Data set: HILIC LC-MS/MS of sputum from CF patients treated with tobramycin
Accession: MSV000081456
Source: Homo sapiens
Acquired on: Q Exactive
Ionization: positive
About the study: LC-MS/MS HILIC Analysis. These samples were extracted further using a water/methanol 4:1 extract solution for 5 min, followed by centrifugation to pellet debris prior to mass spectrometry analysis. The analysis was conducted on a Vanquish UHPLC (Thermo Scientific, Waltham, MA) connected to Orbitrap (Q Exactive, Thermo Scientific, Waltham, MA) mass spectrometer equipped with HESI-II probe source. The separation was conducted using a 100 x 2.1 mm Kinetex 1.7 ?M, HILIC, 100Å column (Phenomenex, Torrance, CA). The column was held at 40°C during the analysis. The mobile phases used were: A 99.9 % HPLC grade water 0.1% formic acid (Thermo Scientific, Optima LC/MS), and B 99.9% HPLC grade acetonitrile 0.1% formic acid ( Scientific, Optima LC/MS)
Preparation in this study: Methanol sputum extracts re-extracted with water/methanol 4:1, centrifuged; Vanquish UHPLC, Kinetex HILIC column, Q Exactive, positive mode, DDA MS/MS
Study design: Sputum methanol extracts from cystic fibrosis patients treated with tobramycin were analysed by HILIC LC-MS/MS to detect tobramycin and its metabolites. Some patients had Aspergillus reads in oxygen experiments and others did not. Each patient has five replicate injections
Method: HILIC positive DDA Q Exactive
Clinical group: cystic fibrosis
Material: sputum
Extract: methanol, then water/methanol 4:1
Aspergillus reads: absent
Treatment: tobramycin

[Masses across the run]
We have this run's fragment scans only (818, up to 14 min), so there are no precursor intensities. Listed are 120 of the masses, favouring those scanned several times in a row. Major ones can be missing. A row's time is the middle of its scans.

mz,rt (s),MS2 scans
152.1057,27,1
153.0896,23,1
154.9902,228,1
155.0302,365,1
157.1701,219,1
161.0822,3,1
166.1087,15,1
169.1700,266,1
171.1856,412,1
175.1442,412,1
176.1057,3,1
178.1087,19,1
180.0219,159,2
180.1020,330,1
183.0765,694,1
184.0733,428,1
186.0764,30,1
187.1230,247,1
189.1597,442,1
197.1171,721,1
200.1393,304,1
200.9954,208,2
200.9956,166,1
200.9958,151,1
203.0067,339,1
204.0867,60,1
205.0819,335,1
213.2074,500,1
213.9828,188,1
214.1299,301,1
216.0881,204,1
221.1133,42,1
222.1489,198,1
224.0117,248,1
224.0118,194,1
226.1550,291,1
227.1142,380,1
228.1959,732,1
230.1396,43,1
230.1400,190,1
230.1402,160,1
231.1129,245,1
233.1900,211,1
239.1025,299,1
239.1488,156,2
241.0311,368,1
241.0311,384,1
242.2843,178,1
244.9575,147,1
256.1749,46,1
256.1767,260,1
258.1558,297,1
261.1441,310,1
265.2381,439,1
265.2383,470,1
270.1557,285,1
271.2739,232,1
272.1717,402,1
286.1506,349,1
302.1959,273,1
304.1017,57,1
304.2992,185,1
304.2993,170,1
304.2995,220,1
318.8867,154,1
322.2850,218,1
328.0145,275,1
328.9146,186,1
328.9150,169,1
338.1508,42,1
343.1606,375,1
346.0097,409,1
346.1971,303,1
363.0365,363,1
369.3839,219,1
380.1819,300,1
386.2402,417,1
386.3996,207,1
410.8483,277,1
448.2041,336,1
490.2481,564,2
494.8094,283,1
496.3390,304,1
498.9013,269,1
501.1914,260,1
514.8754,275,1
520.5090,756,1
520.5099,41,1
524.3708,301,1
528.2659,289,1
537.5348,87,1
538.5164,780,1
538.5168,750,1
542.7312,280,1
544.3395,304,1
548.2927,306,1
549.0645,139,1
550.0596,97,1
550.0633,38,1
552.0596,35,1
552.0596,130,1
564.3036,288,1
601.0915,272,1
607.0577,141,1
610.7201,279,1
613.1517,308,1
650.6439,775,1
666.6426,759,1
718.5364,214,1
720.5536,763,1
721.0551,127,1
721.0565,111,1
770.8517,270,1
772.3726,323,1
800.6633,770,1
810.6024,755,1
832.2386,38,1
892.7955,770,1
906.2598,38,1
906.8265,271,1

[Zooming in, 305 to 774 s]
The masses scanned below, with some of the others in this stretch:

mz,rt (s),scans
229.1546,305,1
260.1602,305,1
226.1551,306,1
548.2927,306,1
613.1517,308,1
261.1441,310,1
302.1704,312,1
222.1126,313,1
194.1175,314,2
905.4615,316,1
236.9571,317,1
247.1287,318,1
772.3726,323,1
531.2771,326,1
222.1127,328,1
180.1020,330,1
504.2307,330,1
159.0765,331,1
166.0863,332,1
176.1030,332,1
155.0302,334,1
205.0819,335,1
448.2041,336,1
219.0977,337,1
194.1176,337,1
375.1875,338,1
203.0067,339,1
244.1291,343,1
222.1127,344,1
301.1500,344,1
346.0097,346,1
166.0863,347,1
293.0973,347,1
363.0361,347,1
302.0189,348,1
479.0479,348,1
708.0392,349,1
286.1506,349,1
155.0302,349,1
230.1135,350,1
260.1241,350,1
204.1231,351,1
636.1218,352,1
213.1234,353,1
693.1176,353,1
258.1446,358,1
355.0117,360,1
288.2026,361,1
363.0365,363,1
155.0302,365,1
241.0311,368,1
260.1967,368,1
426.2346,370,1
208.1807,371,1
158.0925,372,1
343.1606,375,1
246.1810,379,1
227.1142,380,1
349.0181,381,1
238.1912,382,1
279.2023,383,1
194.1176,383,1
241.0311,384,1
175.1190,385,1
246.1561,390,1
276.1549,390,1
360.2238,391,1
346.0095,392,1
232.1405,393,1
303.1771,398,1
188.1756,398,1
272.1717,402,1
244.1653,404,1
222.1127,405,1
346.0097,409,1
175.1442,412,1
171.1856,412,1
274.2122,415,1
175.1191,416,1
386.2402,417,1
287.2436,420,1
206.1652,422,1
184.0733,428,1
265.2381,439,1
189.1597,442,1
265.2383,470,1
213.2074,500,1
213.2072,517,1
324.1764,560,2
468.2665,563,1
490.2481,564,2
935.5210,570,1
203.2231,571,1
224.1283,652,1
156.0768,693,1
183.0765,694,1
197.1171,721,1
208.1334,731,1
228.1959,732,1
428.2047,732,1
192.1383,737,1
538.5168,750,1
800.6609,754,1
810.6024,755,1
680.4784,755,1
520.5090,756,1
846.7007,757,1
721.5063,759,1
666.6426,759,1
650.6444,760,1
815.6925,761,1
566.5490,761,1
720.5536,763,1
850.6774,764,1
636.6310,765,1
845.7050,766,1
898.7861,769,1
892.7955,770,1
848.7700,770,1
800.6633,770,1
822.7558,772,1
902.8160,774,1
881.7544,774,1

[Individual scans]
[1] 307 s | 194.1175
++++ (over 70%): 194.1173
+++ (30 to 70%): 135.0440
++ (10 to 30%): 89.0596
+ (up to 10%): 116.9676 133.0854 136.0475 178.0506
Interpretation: Composition C11H16NO2+; not identified further.
Fragment ions: 135.0440 C8H7O2+; 194.1173 C11H16NO2+ precursor

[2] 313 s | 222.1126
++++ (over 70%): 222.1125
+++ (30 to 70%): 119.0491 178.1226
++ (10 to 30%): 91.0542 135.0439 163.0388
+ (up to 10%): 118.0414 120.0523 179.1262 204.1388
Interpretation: Composition C12H16NO3+; not identified further.
Fragment ions: 91.0542 C7H7+; 119.0491 C8H7O+; 135.0439 C8H7O2+; 163.0388 C9H7O3+; 178.1226 C11H16NO+; 222.1125 C12H16NO3+ precursor

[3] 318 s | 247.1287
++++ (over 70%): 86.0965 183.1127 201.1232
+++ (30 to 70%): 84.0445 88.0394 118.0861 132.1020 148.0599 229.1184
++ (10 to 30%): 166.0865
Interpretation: Ion C10H19N2O5+, likely [M+H]+ of C10H18N2O5; structure open. Likely class: Carboxylic acids and derivatives.
Fragment ions: 84.0445 C4H6NO+; 86.0965 C5H12N+; 88.0394 C3H6NO2+; 118.0861 C5H12NO2+; 132.1020 C6H14NO2+; 148.0599 C5H10NO4+; 166.0865 C9H12NO2+; 183.1127 C9H15N2O2+; 201.1232 C9H17N2O3+; 229.1184 C10H17N2O4+

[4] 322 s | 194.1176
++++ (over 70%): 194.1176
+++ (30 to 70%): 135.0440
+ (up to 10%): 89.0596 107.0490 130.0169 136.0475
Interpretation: Composition C11H16NO2+; not identified further.
Fragment ions: 107.0490 C7H7O+; 135.0440 C8H7O2+; 194.1176 C11H16NO2+ precursor

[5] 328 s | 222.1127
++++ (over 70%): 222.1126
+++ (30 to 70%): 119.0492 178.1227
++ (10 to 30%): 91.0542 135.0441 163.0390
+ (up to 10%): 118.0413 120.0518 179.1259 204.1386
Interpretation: Composition C12H16NO3+; not identified further.
Fragment ions: 91.0542 C7H7+; 119.0492 C8H7O+; 135.0441 C8H7O2+; 163.0390 C9H7O3+; 178.1227 C11H16NO+; 222.1126 C12H16NO3+ precursor

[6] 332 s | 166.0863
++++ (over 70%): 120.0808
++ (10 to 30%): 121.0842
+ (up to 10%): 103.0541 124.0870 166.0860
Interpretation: C9H11NO2, seen as [M+H]+; assigned to Phenylalanine, NC(Cc1ccccc1)C(=O)O. Likely class: Carboxylic acids and derivatives.
Fragment ions: 120.0808 C8H10N+ phenylalanine immonium; 166.0860 C9H12NO2+ precursor
Possible structures for C9H11NO2 [M+H]+ (probability): Phenylalanine, NC(Cc1ccccc1)C(=O)O 92%; other 8%

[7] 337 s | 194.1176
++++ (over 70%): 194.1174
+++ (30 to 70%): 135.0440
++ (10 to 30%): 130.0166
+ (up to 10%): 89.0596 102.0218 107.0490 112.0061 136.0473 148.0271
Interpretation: Composition C11H16NO2+; not identified further.
Fragment ions: 107.0490 C7H7O+; 135.0440 C8H7O2+; 194.1174 C11H16NO2+ precursor

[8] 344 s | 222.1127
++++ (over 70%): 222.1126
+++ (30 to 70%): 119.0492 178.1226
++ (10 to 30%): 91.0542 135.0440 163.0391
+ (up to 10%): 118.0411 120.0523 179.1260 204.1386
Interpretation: Composition C12H16NO3+; not identified further.
Fragment ions: 91.0542 C7H7+; 119.0492 C8H7O+; 135.0440 C8H7O2+; 163.0391 C9H7O3+; 178.1226 C11H16NO+; 222.1126 C12H16NO3+ precursor

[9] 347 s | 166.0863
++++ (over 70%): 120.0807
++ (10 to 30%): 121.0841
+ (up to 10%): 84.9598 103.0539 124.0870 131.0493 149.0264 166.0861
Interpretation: C9H11NO2, seen as [M+H]+; assigned to Phenylalanine, NC(Cc1ccccc1)C(=O)O. Likely class: Carboxylic acids and derivatives.
Fragment ions: 103.0539 C8H7+; 120.0807 C8H10N+ phenylalanine immonium; 166.0861 C9H12NO2+ precursor
Possible structures for C9H11NO2 [M+H]+ (probability): Phenylalanine, NC(Cc1ccccc1)C(=O)O 91%; other 9%

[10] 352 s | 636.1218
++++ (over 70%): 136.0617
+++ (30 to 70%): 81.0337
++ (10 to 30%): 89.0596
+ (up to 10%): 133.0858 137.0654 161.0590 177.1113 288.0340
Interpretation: Ion C20H28N7O13P2+, likely [M+H]+ of C20H27N7O13P2; structure open. Likely class: Pyrimidine nucleotides.
Fragment ions: 81.0337 C5H5O+; 89.0596 C4H9O2+; 133.0858 C6H13O3+; 136.0617 C5H6N5+
Possible structures for C20H27N7O13P2 [M+H]+ (probability): Cc1cn(C2CC(O)C(COP(=O)(O)OC3CC(n4cnc5c(N)ncnc54)OC3COP(=O)(O)O)O2)c(=O)[nH]c1=O 12%; Cc1cn(C2CC(OP(=O)(O)OCC3OC(n4cnc5c(N)ncnc54)CC3O)C(COP(=O)(O)O)O2)c(=O)[nH]c1=O 3%; other 85%

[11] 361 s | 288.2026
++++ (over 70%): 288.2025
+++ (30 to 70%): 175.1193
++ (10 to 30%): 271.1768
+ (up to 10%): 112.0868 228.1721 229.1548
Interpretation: Ion C12H26N5O3+, likely [M+H]+ of C12H25N5O3; structure open. Likely class: Carboxylic acids and derivatives.
Fragment ions: 112.0868 C5H10N3+; 175.1193 C6H15N4O2+; 229.1548 C11H21N2O3+; 271.1768 C12H23N4O3+; 288.2025 C12H26N5O3+ precursor
Possible structures for C12H25N5O3 [M+H]+ (probability): NCCCCCC(=O)NC(CCCN=C(N)N)C(=O)O 41%; LR dipeptide, CC(C)CC(N)C(=O)NC(CCCN=C(N)N)C(=O)O 12%; Arginylleucine, CC(C)CC(NC(=O)C(N)CCCNC(=N)N)C(=O)O 8%; isoleucylarginine, CCC(C)C(N)C(=O)NC(CCCN=C(N)N)C(=O)O 6%; CCC(C)C(NC(=O)C(N)CCCN=C(N)N)C(=O)O 3%; other 30%

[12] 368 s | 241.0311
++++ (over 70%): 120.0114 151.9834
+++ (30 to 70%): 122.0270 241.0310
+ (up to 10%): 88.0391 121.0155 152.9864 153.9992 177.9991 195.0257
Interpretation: [M+H]+, C6H12N2O4S2, NC(CSSCC(N)C(=O)O)C(=O)O, Cystine [level 2]. Class: Organic acids and derivatives > Carboxylic acids and derivatives.
Fragment ions: 88.0391 C3H6NO2+; 120.0114 C3H6NO2S+; 122.0270 C3H8NO2S+; 151.9834 C3H6NO2S2+; 153.9992 C3H8NO2S2+; 177.9991 C5H8NO2S2+; 195.0257 C5H11N2O2S2+; 241.0310 C6H13N2O4S2+ precursor

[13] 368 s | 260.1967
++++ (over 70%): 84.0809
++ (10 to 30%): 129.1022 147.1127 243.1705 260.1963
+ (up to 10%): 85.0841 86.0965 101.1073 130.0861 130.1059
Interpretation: Neutral formula C12H25N3O3 ([M+H]+); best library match H-Lys-Leu-OH, SMILES C(C)(C)CC(NC(=O)C(N)CCCCN)C(=O)O. No standard was run, so an isomer is possible. Belongs to Organic acids and derivatives / Carboxylic acids and derivatives.
Fragment ions: 84.0809 C5H10N+; 86.0965 C5H12N+; 101.1073 C5H13N2+; 129.1022 C6H13N2O+; 130.0861 C6H12NO2+; 147.1127 C6H15N2O2+; 243.1705 C12H23N2O3+; 260.1963 C12H26N3O3+ precursor

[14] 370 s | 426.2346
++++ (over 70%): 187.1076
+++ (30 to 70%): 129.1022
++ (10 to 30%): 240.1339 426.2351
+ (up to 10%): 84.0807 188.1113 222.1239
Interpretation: Ion C19H32N5O6+, likely [M+H]+ of C19H31N5O6; structure open.
Fragment ions: 84.0807 C5H10N+; 129.1022 C6H13N2O+; 187.1076 C8H15N2O3+; 222.1239 C11H16N3O2+; 240.1339 C11H18N3O3+; 426.2351 C19H32N5O6+ precursor
Possible structures for C19H31N5O6 [M+H]+ (probability): CC(NC(=O)C1CCCN1C(=O)C(CCCCN)NC(=O)C1CCC(=O)N1)C(=O)O (in silico) 20%; other 80%

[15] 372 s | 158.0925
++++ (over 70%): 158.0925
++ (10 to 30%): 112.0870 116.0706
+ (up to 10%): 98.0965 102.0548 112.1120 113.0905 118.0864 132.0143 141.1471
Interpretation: Ion C6H12N3O2+, likely [M+H]+ of C6H11N3O2; structure open. Likely class: Carboxylic acids and derivatives.
Fragment ions: 102.0548 C4H8NO2+; 112.0870 C5H10N3+; 116.0706 C5H10NO2+; 118.0864 C5H12NO2+; 158.0925 C6H12N3O2+ precursor

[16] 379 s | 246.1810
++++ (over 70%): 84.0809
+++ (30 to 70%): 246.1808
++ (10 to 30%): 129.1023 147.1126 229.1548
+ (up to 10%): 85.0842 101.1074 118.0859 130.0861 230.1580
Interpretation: Ion C11H24N3O3+, likely [M+H]+ of C11H23N3O3; structure open. Likely class: Carboxylic acids and derivatives.
Fragment ions: 84.0809 C5H10N+; 101.1074 C5H13N2+; 129.1023 C6H13N2O+; 147.1126 C6H15N2O2+; 229.1548 C11H21N2O3+; 246.1808 C11H24N3O3+ precursor

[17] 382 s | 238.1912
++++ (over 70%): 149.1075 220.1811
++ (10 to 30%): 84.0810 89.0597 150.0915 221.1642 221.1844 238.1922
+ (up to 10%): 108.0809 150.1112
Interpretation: Composition C13H24N3O+; not identified further.
Fragment ions: 84.0810 C5H10N+; 108.0809 C7H10N+; 149.1075 C9H13N2+; 150.0915 C9H12NO+; 220.1811 C13H22N3+; 221.1642 C13H21N2O+; 238.1922 C13H24N3O+ precursor

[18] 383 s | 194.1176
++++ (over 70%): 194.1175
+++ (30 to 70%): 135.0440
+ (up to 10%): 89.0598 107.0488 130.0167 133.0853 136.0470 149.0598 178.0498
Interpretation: Composition C11H16NO2+; not identified further.
Fragment ions: 107.0488 C7H7O+; 135.0440 C8H7O2+; 194.1175 C11H16NO2+ precursor

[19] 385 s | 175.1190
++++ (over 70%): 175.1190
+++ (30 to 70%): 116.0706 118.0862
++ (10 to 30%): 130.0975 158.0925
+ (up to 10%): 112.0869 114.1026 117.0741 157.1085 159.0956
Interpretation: Composition C6H15N4O2+; not identified further. Likely class: Carboxylic acids and derivatives.
Fragment ions: 112.0869 C5H10N3+; 116.0706 C5H10NO2+; 118.0862 C5H12NO2+; 130.0975 C5H12N3O+; 157.1085 C6H13N4O+; 158.0925 C6H12N3O2+; 175.1190 C6H15N4O2+ precursor

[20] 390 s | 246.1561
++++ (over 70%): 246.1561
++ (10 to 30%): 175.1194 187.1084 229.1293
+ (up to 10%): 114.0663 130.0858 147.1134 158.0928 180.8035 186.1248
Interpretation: Ion C9H20N5O3+, likely [M+H]+ of C9H19N5O3; structure open. Likely class: Carboxylic acids and derivatives.
Fragment ions: 114.0663 C4H8N3O+; 130.0858 C6H12NO2+; 147.1134 C6H15N2O2+; 158.0928 C6H12N3O2+; 175.1194 C6H15N4O2+; 187.1084 C8H15N2O3+; 229.1293 C9H17N4O3+; 246.1561 C9H20N5O3+ precursor
Possible structures for C9H19N5O3 [M+H]+ (probability): alanylarginine, CC(N)C(=O)NC(CCCN=C(N)N)C(=O)O 8%; Arginylalanine, CC(NC(=O)C(N)CCCNC(=N)N)C(=O)O 8%; other 84%

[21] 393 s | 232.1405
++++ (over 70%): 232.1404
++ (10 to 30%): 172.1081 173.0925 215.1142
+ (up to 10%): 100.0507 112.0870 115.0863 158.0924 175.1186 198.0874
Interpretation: Ion C8H18N5O3+, likely [M+H]+ of C8H17N5O3; structure open. Likely class: Carboxylic acids and derivatives.
Fragment ions: 100.0507 C3H6N3O+; 112.0870 C5H10N3+; 115.0863 C5H11N2O+; 158.0924 C6H12N3O2+; 172.1081 C7H14N3O2+; 173.0925 C7H13N2O3+; 175.1186 C6H15N4O2+; 215.1142 C8H15N4O3+; 232.1404 C8H18N5O3+ precursor
Possible structures for C8H17N5O3 [M+H]+ (probability): Gly-Arg, N=C(N)NCCCC(NC(=O)CN)C(=O)O 44%; Arginylglycine, N=C(N)NCCCC(N)C(=O)NCC(=O)O 5%; other 51%

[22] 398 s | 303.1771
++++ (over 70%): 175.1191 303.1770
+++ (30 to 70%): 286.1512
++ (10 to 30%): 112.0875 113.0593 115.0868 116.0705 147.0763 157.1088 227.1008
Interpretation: The ion is best explained as C11H23N6O4+.
Fragment ions: 112.0875 C5H10N3+; 113.0593 C6H9O2+; 115.0868 C5H11N2O+; 116.0705 C5H10NO2+; 147.0763 C5H11N2O3+; 157.1088 C6H13N4O+; 175.1191 C6H15N4O2+; 227.1008 C8H13N5O3+•; 286.1512 C11H20N5O4+; 303.1770 C11H23N6O4+ precursor

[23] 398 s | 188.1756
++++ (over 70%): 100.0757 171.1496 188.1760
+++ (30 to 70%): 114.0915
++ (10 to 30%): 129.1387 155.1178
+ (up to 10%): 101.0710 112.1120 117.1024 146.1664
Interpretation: C9H21N3O, [M+H]+: N8-Acetylspermidine or an isomer (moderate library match). CC(O)=NCCCCNCCCN. Belongs to Organic acids and derivatives / Carboximidic acids and derivatives.
Fragment ions: 100.0757 C5H10NO+; 112.1120 C7H14N+; 114.0915 C6H12NO+; 117.1024 C5H13N2O+; 129.1387 C7H17N2+; 171.1496 C9H19N2O+; 188.1760 C9H22N3O+ precursor

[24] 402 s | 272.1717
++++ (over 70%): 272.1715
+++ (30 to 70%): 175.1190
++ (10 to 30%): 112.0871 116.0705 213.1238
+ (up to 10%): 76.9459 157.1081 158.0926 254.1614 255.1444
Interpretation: Ion C11H22N5O3+, likely [M+H]+ of C11H21N5O3; structure open. Likely class: Carboxylic acids and derivatives.
Fragment ions: 112.0871 C5H10N3+; 116.0705 C5H10NO2+; 157.1081 C6H13N4O+; 158.0926 C6H12N3O2+; 175.1190 C6H15N4O2+; 213.1238 C10H17N2O3+; 254.1614 C11H20N5O2+; 255.1444 C11H19N4O3+; 272.1715 C11H22N5O3+ precursor
Possible structures for C11H21N5O3 [M+H]+ (probability): NC(N)=NCCCC(N)C(=O)N1CCCC1C(=O)O 45%; other 55%

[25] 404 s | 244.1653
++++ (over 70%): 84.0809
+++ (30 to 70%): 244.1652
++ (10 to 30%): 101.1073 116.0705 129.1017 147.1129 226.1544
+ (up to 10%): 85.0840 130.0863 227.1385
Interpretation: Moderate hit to Lysylproline, NCCCCC(N)C(=O)N1CCCC1C(=O)O; C11H21N3O3 as [M+H]+. The formula is firmer than the structure. Class: Organic acids and derivatives / Carboxylic acids and derivatives.
Fragment ions: 84.0809 C5H10N+; 101.1073 C5H13N2+; 116.0705 C5H10NO2+; 129.1017 C6H13N2O+; 130.0863 C6H12NO2+; 147.1129 C6H15N2O2+; 226.1544 C11H20N3O2+; 227.1385 C11H19N2O3+; 244.1652 C11H22N3O3+ precursor

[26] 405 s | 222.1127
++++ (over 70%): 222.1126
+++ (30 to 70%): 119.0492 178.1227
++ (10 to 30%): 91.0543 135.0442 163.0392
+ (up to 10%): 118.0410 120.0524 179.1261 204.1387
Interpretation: Composition C12H16NO3+; not identified further.
Fragment ions: 91.0543 C7H7+; 119.0492 C8H7O+; 135.0442 C8H7O2+; 163.0392 C9H7O3+; 178.1227 C11H16NO+; 222.1126 C12H16NO3+ precursor

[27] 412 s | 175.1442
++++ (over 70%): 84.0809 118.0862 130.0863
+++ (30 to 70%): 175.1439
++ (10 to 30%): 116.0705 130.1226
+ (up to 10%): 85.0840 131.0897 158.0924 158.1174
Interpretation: Composition C8H19N2O2+; not identified further. Likely class: Carboxylic acids and derivatives.
Fragment ions: 84.0809 C5H10N+; 116.0705 C5H10NO2+; 118.0862 C5H12NO2+; 130.0863 C6H12NO2+; 130.1226 C7H16NO+; 158.1174 C8H16NO2+; 175.1439 C8H19N2O2+ precursor

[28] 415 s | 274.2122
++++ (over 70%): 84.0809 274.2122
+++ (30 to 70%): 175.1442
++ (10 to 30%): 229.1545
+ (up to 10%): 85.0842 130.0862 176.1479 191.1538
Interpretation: Ion C13H28N3O3+, likely [M+H]+ of C13H27N3O3; structure open. Likely class: Carboxylic acids and derivatives.
Fragment ions: 84.0809 C5H10N+; 130.0862 C6H12NO2+; 175.1442 C8H19N2O2+; 191.1538 C12H19N2+; 229.1545 C11H21N2O3+; 274.2122 C13H28N3O3+ precursor
Possible structures for C13H27N3O3 [M+H]+ (probability): CC(C)C(NC(=O)C(N)CCCCN(C)C)C(=O)O (in silico) 20%; other 80%

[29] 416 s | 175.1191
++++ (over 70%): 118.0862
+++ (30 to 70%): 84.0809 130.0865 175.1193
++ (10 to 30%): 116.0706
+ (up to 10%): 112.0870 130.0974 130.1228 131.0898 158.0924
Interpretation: Composition C6H15N4O2+; not identified further. Likely class: Carboxylic acids and derivatives. May be an in-source fragment.
Fragment ions: 84.0809 C5H10N+; 116.0706 C5H10NO2+; 118.0862 C5H12NO2+; 130.0974 C5H12N3O+; 158.0924 C6H12N3O2+; 175.1193 C6H15N4O2+ precursor

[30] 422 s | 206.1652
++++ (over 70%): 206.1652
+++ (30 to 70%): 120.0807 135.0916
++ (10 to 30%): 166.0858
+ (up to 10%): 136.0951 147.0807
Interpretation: Composition C12H20N3+; not identified further.
Fragment ions: 120.0807 C8H10N+; 135.0916 C8H11N2+; 206.1652 C12H20N3+ precursor

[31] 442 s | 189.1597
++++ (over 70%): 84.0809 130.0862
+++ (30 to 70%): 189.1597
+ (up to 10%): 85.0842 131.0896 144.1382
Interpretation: [M+H]+, C9H20N2O2, C[N+](C)(C)CCCCC(N)C(=O)[O-], Nepsilon,nepsilon,nepsilon-trimethyllysine [level 2] No standard was run, so an isomer is possible. (Organic acids and derivatives / Carboxylic acids and derivatives).
Fragment ions: 84.0809 C5H10N+; 130.0862 C6H12NO2+; 144.1382 C8H18NO+; 189.1597 C9H21N2O2+ precursor

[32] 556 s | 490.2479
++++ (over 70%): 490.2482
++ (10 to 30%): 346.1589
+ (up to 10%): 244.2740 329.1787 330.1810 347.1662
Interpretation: [M+Na]+ of C18H37N5O9; probably Tobramycin, NCC1OC(OC2C(N)CC(N)C(OC3OC(CO)C(O)C(N)C3O)C2O)C(N)CC1O or a near isomer. Likely class: Organooxygen compounds.
Fragment ions: 244.2740 C14H34N3+; 329.1787 C12H26N4NaO5+; 346.1589 C12H25N3NaO7+; 490.2482 C18H37N5NaO9+ precursor
Possible structures for C18H37N5O9 [M+Na]+ (probability): Tobramycin, NCC1OC(OC2C(N)CC(N)C(OC3OC(CO)C(O)C(N)C3O)C2O)C(N)CC1O 50%; NCC1OC(OC2(O)CC(N)CC(N)C2OC2OC(CO)C(O)C(N)C2O)C(N)CC1O 13%; NCC1OCC(N)(OC2C(N)CC(N)C(OC3OC(CO)C(O)C(N)C3O)C2O)CC1O 9%; other 28%

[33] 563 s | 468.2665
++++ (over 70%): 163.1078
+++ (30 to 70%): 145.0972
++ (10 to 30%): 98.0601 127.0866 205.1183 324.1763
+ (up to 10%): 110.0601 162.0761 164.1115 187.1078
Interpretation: Likely Tobramycin, NCC1OC(OC2C(N)CC(N)C(OC3OC(CO)C(O)C(N)C3O)C2O)C(N)CC1O (C18H37N5O9, [M+H]+). Likely class: Organooxygen compounds.
Fragment ions: 98.0601 C5H8NO+; 110.0601 C6H8NO+; 127.0866 C6H11N2O+; 145.0972 C6H13N2O2+; 162.0761 C6H12NO4+; 163.1078 C6H15N2O3+; 187.1078 C8H15N2O3+; 205.1183 C8H17N2O4+; 324.1763 C12H26N3O7+
Possible structures for C18H37N5O9 [M+H]+ (probability): Tobramycin, NCC1OC(OC2C(N)CC(N)C(OC3OC(CO)C(O)C(N)C3O)C2O)C(N)CC1O 89%; other 11%

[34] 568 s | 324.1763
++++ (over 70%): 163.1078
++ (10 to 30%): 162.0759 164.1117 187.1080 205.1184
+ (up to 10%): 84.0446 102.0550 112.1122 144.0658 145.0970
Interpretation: Composition C12H26N3O7+; not identified further. Likely class: Organooxygen compounds.
Fragment ions: 84.0446 C4H6NO+; 102.0550 C4H8NO2+; 112.1122 C7H14N+; 144.0658 C6H10NO3+; 145.0970 C6H13N2O2+; 162.0759 C6H12NO4+; 163.1078 C6H15N2O3+; 187.1080 C8H15N2O3+; 205.1184 C8H17N2O4+

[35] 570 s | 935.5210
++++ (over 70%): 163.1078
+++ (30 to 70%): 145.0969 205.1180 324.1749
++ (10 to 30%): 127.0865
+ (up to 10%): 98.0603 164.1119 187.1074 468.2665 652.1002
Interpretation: Composition C36H75N10O18+; not identified further. Likely class: Organooxygen compounds.
Fragment ions: 98.0603 C5H8NO+; 127.0865 C6H11N2O+; 145.0969 C6H13N2O2+; 163.1078 C6H15N2O3+; 187.1074 C8H15N2O3+; 205.1180 C8H17N2O4+

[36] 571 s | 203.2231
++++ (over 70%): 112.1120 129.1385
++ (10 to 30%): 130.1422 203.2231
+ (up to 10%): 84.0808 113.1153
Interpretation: Likely Spermine, NCCCNCCCCNCCCN (C10H26N4, [M+H]+). Likely class: Organonitrogen compounds.
Fragment ions: 84.0808 C5H10N+; 129.1385 C7H17N2+; 203.2231 C10H27N4+ precursor
Possible structures for C10H26N4 [M+H]+ (probability): Spermine, NCCCNCCCCNCCCN 83%; other 17%

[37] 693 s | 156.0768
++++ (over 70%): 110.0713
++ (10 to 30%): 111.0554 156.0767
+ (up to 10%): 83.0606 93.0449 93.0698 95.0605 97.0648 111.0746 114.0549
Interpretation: [M+H]+ of C6H9N3O2. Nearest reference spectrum histidine, NC(Cc1cnc[nH]1)C(=O)O; the fit is partial, so an isomer is as likely. (Organic acids and derivatives / Carboxylic acids and derivatives).
Fragment ions: 83.0606 C4H7N2+; 93.0449 C5H5N2+; 95.0605 C5H7N2+; 110.0713 C5H8N3+; 156.0767 C6H10N3O2+ precursor

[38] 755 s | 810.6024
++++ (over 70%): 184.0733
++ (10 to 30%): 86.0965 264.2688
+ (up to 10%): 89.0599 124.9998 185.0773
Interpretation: [M+H]+ of PC 38:4, C46H84NO8P (rule-based lipid annotation). Only the total of carbons and double bonds is known.
Fragment ions: 86.0965 C5H12N+; 124.9998 C2H6O4P+; 184.0733 C5H15NO4P+; 264.2688 C18H34N+

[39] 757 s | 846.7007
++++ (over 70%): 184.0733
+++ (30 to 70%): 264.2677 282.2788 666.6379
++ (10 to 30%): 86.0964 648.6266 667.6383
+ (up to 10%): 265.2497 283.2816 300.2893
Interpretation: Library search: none. No formula scored well. Losses from the precursor: C6H12O6 to 666.6379. By mass alone: 86.0964 C5H12N+.

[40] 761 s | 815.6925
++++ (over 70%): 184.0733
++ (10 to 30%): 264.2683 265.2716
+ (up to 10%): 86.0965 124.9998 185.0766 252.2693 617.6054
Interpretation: A weak lead: SM 42:2;O2, C47H93N2O6P, [M+H]+. The selected precursor is its M+2 isotope peak.

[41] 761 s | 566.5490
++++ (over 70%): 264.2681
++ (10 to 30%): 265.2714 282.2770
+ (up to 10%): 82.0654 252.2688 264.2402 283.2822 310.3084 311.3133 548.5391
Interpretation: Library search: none. Candidate ion formulas, none certain: C36H72NO3+ 0.77. The first would be C36H71NO3 as [M+H]+. Assuming C36H72NO3+: assigned product ions: 264.2681 C18H34N+, 252.2688 C17H34N+.

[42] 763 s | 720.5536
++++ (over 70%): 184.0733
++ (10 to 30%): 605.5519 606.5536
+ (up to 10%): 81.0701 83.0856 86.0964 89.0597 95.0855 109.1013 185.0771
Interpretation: Fragments are those of a phosphatidylcholine. Mass fits PC 31:0, C39H78NO8P, as [M+H]+. Sum composition; the individual chains are not resolved.
Fragment ions: 86.0964 C5H12N+; 95.0855 C7H11+; 184.0733 C5H15NO4P+

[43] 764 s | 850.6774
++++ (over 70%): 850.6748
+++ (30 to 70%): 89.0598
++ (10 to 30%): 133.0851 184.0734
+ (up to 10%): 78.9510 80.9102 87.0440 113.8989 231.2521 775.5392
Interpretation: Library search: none. No formula scored well. By mass alone: 89.0598 C4H9O2+, 87.0440 C4H7O2+.

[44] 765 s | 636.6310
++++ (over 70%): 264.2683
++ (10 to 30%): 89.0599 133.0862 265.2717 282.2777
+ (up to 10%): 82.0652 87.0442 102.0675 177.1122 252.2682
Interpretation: Lipid: Cer 18:1;O2/23:0 (C41H81NO3, [M+H]+). Double-bond positions are not determined.
Fragment ions: 87.0442 C4H7O2+; 252.2682 C17H34N+; 264.2683 C18H34N+

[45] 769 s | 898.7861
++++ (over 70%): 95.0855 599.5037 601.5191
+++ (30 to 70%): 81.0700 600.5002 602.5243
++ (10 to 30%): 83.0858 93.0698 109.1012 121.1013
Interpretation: Composition C57H104NO6+; not identified further. Likely class: Glycerolipids.
Fragment ions: 81.0700 C6H9+; 83.0858 C6H11+; 93.0698 C7H9+; 95.0855 C7H11+; 109.1012 C8H13+; 121.1013 C9H13+; 599.5037 C39H67O4+; 600.5002 C38H66NO4+; 601.5191 C39H69O4+

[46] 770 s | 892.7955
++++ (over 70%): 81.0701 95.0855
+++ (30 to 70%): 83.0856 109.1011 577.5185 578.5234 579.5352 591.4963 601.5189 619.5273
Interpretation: Best ion formula, uncertain: C55H106NO7+.
Fragment ions: 81.0701 C6H9+; 83.0856 C6H11+; 95.0855 C7H11+; 109.1011 C8H13+; 577.5185 C37H69O4+; 579.5352 C37H71O4+; 591.4963 C37H67O5+; 619.5273 C39H71O5+

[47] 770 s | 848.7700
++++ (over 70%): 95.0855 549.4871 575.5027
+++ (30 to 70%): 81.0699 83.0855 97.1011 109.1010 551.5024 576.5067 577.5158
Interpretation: Level 3: TG 50:2 | C53H98O6 | [M+NH4]+. Only the total of carbons and double bonds is known.
Fragment ions: 81.0699 C6H9+; 83.0855 C6H11+; 95.0855 C7H11+; 97.1011 C7H13+; 109.1010 C8H13+; 549.4871 C35H65O4+; 551.5024 C35H67O4+; 575.5027 C37H67O4+

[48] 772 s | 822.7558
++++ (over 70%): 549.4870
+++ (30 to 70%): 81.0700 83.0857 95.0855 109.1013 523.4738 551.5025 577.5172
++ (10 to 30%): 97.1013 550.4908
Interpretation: Lipid: TG 48:1 (C51H96O6, [M+NH4]+).
Fragment ions: 81.0700 C6H9+; 83.0857 C6H11+; 95.0855 C7H11+; 97.1013 C7H13+; 109.1013 C8H13+; 523.4738 C33H63O4+; 549.4870 C35H65O4+; 551.5025 C35H67O4+; 577.5172 C37H69O4+

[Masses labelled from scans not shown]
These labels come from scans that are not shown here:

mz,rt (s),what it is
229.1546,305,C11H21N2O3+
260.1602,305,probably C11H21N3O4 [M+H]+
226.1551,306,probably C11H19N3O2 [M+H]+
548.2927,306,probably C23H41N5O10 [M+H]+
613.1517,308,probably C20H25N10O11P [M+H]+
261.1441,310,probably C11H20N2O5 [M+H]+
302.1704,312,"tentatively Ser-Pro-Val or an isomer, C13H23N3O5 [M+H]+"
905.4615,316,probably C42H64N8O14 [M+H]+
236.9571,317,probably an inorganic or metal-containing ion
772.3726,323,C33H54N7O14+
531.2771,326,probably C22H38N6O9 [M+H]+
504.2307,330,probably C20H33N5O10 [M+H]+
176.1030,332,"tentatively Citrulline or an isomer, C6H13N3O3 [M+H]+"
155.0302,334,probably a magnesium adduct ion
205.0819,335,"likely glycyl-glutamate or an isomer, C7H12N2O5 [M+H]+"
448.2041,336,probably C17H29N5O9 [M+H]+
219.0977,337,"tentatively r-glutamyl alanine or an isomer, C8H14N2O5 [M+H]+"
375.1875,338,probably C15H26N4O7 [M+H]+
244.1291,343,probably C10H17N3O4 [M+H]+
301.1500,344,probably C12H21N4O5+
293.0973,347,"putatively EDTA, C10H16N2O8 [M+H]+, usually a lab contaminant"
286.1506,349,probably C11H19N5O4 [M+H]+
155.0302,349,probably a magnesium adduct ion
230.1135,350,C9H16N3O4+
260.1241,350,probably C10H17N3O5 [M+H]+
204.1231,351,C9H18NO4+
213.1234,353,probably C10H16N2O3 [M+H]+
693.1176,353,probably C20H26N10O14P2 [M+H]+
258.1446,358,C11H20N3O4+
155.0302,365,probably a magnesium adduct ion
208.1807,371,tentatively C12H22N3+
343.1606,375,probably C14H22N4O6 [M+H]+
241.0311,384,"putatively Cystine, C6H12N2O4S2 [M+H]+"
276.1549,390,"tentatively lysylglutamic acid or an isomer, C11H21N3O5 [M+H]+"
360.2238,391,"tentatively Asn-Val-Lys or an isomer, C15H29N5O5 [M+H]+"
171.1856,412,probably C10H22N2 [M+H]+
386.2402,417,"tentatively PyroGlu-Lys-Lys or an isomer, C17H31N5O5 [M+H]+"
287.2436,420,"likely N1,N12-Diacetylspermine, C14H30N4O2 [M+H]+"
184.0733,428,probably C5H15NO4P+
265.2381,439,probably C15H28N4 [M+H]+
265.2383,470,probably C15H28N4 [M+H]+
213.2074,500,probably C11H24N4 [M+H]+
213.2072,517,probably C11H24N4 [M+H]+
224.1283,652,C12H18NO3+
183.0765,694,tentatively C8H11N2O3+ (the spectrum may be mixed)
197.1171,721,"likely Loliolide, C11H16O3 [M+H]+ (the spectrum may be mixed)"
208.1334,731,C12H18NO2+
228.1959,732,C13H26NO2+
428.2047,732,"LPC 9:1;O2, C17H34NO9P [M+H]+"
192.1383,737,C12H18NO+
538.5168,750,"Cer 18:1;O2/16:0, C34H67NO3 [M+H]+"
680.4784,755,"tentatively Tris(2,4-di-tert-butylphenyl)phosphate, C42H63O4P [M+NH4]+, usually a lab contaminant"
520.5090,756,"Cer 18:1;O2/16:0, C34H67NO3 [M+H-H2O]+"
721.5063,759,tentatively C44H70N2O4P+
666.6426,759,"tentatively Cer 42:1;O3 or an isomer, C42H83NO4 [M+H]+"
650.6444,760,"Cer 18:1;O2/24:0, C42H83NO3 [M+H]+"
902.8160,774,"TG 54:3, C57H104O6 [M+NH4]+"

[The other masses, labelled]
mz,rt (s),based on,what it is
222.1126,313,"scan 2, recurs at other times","C12H16NO3+ (perhaps background, or a peak's tail)"
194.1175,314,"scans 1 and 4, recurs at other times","C11H16NO2+ (perhaps background, or a peak's tail)"
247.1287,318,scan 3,probably C10H18N2O5 [M+H]+
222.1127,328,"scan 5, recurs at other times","C12H16NO3+ (perhaps background, or a peak's tail)"
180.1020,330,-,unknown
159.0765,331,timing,probably [M+H-NH3]+ of the molecule that gives 176.1030 (tentatively Citrulline or an isomer)
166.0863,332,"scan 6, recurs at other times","Phenylalanine, C9H11NO2 [M+H]+ (perhaps background, or a peak's tail)"
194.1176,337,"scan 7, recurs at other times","C11H16NO2+ (perhaps background, or a peak's tail)"
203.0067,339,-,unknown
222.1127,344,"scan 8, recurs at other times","C12H16NO3+ (perhaps background, or a peak's tail)"
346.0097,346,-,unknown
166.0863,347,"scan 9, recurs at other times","Phenylalanine, C9H11NO2 [M+H]+ (perhaps background, or a peak's tail)"
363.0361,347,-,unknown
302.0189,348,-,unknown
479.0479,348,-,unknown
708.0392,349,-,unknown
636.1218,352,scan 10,probably C20H27N7O13P2 [M+H]+
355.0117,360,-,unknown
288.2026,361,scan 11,probably C12H25N5O3 [M+H]+
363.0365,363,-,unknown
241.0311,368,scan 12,"putatively Cystine, C6H12N2O4S2 [M+H]+"
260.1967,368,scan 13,"putatively H-Lys-Leu-OH or an isomer, C12H25N3O3 [M+H]+"
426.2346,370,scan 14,probably C19H31N5O6 [M+H]+
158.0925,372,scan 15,probably C6H11N3O2 [M+H]+
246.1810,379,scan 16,probably C11H23N3O3 [M+H]+
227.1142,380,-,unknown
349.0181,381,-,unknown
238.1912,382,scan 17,C13H24N3O+
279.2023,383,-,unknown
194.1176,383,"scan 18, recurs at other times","C11H16NO2+ (perhaps background, or a peak's tail)"
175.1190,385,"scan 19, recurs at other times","C6H15N4O2+ (perhaps background, or a peak's tail)"
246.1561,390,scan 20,probably C9H19N5O3 [M+H]+
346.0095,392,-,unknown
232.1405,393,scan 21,probably C8H17N5O3 [M+H]+
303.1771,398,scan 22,C11H23N6O4+
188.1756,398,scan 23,"tentatively N8-Acetylspermidine or an isomer, C9H21N3O [M+H]+"
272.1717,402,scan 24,probably C11H21N5O3 [M+H]+
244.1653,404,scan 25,"tentatively Lysylproline or an isomer, C11H21N3O3 [M+H]+"
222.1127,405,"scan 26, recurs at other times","C12H16NO3+ (perhaps background, or a peak's tail)"
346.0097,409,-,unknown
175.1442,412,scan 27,C8H19N2O2+
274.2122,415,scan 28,probably C13H27N3O3 [M+H]+
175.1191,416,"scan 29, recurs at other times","C6H15N4O2+ (perhaps background, or a peak's tail)"
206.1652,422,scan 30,C12H20N3+
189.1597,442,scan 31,"putatively Nepsilon,nepsilon,nepsilon-trimethyllysine, C9H20N2O2 [M+H]+"
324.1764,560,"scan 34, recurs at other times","C12H26N3O7+ (perhaps background, or a peak's tail)"
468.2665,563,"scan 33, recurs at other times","likely Tobramycin, C18H37N5O9 [M+H]+ (perhaps background, or a peak's tail)"
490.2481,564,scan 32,"likely Tobramycin or an isomer, C18H37N5O9 [M+Na]+"
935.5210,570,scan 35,C36H75N10O18+
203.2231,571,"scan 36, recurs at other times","likely Spermine, C10H26N4 [M+H]+ (perhaps background, or a peak's tail)"
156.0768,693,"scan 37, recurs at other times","tentatively histidine or an isomer, C6H9N3O2 [M+H]+ (perhaps background, or a peak's tail)"
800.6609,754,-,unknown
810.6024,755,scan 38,"PC 38:4, C46H84NO8P [M+H]+"
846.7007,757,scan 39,unknown
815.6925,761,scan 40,perhaps an isotope peak of C47H94N2O6P+
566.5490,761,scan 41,unknown
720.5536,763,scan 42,"PC 31:0, C39H78NO8P [M+H]+"
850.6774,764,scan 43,unknown
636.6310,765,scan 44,"Cer 18:1;O2/23:0, C41H81NO3 [M+H]+"
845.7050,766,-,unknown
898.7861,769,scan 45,C57H104NO6+
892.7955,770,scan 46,tentatively C55H106NO7+
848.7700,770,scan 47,"TG 50:2, C53H98O6 [M+NH4]+"
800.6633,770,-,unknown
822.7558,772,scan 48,"TG 48:1, C51H96O6 [M+NH4]+"
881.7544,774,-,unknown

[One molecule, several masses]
- At 332 s, 2 masses probably come from one molecule, tentatively Citrulline or an isomer (C6H13N3O3): 176.1030 [M+H]+ and 159.0765 [M+H-NH3]+.